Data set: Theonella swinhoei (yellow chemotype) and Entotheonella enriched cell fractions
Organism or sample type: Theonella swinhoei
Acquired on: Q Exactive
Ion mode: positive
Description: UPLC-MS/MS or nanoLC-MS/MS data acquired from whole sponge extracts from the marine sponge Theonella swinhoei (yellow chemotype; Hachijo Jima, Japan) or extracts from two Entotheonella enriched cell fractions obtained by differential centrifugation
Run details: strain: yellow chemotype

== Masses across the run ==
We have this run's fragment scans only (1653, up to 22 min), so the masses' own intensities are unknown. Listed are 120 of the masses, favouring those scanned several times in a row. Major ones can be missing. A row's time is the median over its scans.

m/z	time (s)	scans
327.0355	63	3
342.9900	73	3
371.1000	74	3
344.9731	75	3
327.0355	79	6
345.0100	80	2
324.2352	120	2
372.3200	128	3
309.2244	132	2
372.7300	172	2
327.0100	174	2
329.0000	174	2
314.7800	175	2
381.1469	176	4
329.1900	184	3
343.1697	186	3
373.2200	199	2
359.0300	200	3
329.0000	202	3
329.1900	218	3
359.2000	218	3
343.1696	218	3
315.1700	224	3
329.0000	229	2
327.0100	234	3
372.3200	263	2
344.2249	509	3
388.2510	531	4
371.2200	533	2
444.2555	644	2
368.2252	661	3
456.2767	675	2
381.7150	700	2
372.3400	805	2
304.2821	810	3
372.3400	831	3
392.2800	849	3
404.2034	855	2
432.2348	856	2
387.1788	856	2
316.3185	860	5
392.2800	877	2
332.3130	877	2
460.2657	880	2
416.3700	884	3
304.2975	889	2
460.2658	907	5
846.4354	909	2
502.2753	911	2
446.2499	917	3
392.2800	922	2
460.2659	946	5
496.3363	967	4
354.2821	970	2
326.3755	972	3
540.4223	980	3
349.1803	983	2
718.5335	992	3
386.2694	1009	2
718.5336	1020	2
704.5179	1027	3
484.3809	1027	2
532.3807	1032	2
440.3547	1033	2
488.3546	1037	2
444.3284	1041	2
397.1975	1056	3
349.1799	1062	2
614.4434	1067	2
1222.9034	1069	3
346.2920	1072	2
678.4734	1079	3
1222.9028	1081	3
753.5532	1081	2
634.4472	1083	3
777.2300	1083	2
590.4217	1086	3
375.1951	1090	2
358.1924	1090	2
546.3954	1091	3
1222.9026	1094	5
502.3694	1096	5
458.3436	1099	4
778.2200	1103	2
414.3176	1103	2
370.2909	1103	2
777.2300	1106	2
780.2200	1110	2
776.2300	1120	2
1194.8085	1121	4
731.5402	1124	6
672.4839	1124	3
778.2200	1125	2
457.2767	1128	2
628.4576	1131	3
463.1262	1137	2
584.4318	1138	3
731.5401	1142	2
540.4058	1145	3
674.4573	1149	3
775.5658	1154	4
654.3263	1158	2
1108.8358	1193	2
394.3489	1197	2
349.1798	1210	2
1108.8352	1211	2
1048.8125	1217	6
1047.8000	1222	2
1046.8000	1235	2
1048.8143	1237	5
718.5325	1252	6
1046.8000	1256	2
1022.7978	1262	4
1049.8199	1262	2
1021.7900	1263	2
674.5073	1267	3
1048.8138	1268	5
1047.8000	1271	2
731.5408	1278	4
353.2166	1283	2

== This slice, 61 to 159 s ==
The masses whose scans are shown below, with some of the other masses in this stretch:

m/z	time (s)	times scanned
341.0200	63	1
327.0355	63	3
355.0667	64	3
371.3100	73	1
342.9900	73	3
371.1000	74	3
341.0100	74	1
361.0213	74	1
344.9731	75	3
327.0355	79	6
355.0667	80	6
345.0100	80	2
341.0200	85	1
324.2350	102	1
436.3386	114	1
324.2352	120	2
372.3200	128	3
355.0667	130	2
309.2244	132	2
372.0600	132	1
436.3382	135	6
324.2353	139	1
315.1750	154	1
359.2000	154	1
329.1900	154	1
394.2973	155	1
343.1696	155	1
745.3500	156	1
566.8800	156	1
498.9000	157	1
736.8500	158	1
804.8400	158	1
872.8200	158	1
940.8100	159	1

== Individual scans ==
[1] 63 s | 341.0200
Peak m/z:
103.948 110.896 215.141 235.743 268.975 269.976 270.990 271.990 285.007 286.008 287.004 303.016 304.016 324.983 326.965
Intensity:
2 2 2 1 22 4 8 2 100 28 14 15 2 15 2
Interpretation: Likely siloxane background ion.

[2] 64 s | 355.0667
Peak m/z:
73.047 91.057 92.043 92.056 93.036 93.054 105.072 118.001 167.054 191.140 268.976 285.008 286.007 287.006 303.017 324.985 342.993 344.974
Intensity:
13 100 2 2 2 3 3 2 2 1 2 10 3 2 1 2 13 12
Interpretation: Likely siloxane background ion.

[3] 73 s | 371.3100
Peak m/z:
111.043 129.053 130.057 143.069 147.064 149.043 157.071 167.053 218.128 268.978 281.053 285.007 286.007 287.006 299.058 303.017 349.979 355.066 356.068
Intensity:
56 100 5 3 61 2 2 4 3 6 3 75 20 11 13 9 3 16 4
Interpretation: Likely siloxane background ion.

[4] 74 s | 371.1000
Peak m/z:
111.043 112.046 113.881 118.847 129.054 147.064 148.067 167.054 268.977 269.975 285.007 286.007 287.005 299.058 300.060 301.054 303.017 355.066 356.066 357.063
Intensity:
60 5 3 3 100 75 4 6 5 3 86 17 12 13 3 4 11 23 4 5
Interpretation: Likely magnesium adduct ion: MgC11H23O12+.

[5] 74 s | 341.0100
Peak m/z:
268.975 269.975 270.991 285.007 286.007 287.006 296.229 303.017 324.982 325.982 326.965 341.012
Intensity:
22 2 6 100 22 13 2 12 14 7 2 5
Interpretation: Likely siloxane background ion.

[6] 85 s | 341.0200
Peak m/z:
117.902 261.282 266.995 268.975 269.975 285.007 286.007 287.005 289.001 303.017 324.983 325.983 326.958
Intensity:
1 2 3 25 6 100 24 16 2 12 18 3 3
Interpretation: Likely siloxane background ion.

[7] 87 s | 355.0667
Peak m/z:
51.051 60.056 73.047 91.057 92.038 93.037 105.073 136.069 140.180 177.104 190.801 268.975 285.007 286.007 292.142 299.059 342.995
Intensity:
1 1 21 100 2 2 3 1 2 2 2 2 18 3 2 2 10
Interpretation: Likely siloxane background ion.

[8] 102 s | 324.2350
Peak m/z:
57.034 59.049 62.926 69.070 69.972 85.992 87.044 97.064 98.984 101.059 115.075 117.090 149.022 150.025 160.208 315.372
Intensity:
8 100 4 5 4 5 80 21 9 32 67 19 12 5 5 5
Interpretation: C15H34NO6+; most likely C15H30O6 as [M+NH4]+. No structure assigned.
Peak assignments:
  m/z 57.034 C3H5O+
  m/z 59.049 C3H7O+
  m/z 69.070 C5H9+
  m/z 87.044 C4H7O2+
  m/z 97.064 C6H9O+
  m/z 101.059 C5H9O2+
  m/z 115.075 C6H11O2+
  m/z 117.090 C6H13O2+

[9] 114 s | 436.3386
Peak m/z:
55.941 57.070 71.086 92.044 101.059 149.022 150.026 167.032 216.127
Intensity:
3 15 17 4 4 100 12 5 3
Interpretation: C26H46NO4+; most likely C26H42O4 as [M+NH4]+. No structure assigned. Class: Benzene and substituted derivatives.
Peak assignments:
  m/z 57.070 C4H9+
  m/z 71.086 C5H11+
  m/z 149.022 C8H5O3+
  m/z 167.032 C8H7O4+
Structure candidates for C26H42O4 [M+NH4]+, most likely first:
  Dinonyl phthalate, CCCCCCCCCOC(=O)c1ccccc1C(=O)OCCCCCCCCC (0.11)
  Octyl decyl phthalate, CCCCCCCCCCOC(=O)c1ccccc1C(=O)OCCCCCCCC (0.05)
  1-O-heptyl 2-O-undecyl benzene-1,2-dicarboxylate, CCCCCCCCCCCOC(=O)c1ccccc1C(=O)OCCCCCCC (0.04)
  bis(2-ethylheptyl) benzene-1,2-dicarboxylate, CCCCCC(CC)COC(=O)c1ccccc1C(=O)OCC(CC)CCCCC (0.03)
  other (0.77)

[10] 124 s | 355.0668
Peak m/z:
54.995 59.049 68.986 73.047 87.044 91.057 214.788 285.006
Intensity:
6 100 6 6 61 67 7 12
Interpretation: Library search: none. Formula: undetermined. Small ions: 87.044 C4H7O2+, 59.049 C3H7O+.

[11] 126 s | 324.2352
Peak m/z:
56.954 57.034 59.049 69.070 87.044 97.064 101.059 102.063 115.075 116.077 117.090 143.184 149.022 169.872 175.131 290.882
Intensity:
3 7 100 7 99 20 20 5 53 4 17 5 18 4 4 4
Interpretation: C15H34NO6+; most likely C15H30O6 as [M+NH4]+. No structure assigned.
Peak assignments:
  m/z 57.034 C3H5O+
  m/z 59.049 C3H7O+
  m/z 69.070 C5H9+
  m/z 87.044 C4H7O2+
  m/z 97.064 C6H9O+
  m/z 101.059 C5H9O2+
  m/z 115.075 C6H11O2+
  m/z 117.090 C6H13O2+

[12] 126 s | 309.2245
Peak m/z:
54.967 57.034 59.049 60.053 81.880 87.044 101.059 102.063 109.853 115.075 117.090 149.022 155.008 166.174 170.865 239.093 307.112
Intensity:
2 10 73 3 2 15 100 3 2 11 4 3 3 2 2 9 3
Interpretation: C15H33O6+; most likely C15H32O6 as [M+H]+. No structure assigned. Class: Organooxygen compounds.
Peak assignments:
  m/z 57.034 C3H5O+
  m/z 59.049 C3H7O+
  m/z 87.044 C4H7O2+
  m/z 101.059 C5H9O2+
  m/z 115.075 C6H11O2+
Structure candidates for C15H32O6 [M+H]+, most likely first:
  PPG (5), CC(O)COC(C)COC(C)COC(C)COC(C)CO (0.08)
  CC(O)COC(C)COCC(C)OCC(C)OCC(C)O (0.04)
  other (0.88)

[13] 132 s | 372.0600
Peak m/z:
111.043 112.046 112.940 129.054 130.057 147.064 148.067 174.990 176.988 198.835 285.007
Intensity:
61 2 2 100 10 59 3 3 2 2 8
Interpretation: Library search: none. Tentative formulas, best first: C11H19ClN3O7S+, score 0.08. Small ions: 111.043 C6H7O2+.

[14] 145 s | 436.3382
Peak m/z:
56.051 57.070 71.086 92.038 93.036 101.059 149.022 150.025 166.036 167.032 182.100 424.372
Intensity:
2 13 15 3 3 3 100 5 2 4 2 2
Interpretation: C26H46NO4+; most likely C26H42O4 as [M+NH4]+. No structure assigned. Class: Benzene and substituted derivatives.
Peak assignments:
  m/z 57.070 C4H9+
  m/z 71.086 C5H11+
  m/z 149.022 C8H5O3+
Structure candidates for C26H42O4 [M+NH4]+, most likely first:
  Dinonyl phthalate, CCCCCCCCCOC(=O)c1ccccc1C(=O)OCCCCCCCCC (0.11)
  Octyl decyl phthalate, CCCCCCCCCCOC(=O)c1ccccc1C(=O)OCCCCCCCC (0.05)
  1-O-heptyl 2-O-undecyl benzene-1,2-dicarboxylate, CCCCCCCCCCCOC(=O)c1ccccc1C(=O)OCCCCCCC (0.04)
  bis(2-ethylheptyl) benzene-1,2-dicarboxylate, CCCCCC(CC)COC(=O)c1ccccc1C(=O)OCC(CC)CCCCC (0.03)
  other (0.77)

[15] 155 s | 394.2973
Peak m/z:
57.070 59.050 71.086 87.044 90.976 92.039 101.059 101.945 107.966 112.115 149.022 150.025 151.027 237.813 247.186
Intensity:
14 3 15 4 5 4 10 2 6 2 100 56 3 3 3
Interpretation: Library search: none. Formula: undetermined. Small ions: 101.059 C5H9O2+, 71.086 C5H11+, 57.070 C4H9+.

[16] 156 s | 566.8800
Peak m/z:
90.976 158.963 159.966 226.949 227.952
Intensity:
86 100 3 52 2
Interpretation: Likely inorganic or metal-containing ion.

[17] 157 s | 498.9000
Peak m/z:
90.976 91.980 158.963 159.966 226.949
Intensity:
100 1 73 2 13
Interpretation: Likely salt cluster ion.

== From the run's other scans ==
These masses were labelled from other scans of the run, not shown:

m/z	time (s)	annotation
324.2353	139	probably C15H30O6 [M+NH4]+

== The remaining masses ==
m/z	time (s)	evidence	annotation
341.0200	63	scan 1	probably a siloxane background ion
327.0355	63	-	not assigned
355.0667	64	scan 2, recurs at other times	probably a siloxane background ion (perhaps background, or a peak's tail)
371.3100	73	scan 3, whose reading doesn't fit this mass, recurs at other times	not assigned (perhaps background, or a peak's tail)
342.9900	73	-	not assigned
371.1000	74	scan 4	probably a magnesium adduct ion
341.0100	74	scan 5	probably a siloxane background ion
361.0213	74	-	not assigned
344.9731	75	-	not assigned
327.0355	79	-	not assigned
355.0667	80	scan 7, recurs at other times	probably a siloxane background ion (perhaps background, or a peak's tail)
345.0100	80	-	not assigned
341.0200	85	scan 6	probably a siloxane background ion
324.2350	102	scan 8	probably C15H30O6 [M+NH4]+
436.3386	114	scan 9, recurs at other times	probably C26H42O4 [M+NH4]+ (perhaps background, or a peak's tail)
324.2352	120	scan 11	probably C15H30O6 [M+NH4]+
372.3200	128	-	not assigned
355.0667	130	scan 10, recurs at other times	not assigned (perhaps background, or a peak's tail)
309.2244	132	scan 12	probably C15H32O6 [M+H]+
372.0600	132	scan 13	not assigned
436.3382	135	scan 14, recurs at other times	probably C26H42O4 [M+NH4]+ (perhaps background, or a peak's tail)
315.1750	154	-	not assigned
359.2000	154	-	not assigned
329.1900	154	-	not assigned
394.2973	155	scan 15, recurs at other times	not assigned (perhaps background, or a peak's tail)
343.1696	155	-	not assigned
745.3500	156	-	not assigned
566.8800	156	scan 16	probably an inorganic or metal-containing ion
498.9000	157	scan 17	probably a salt cluster ion
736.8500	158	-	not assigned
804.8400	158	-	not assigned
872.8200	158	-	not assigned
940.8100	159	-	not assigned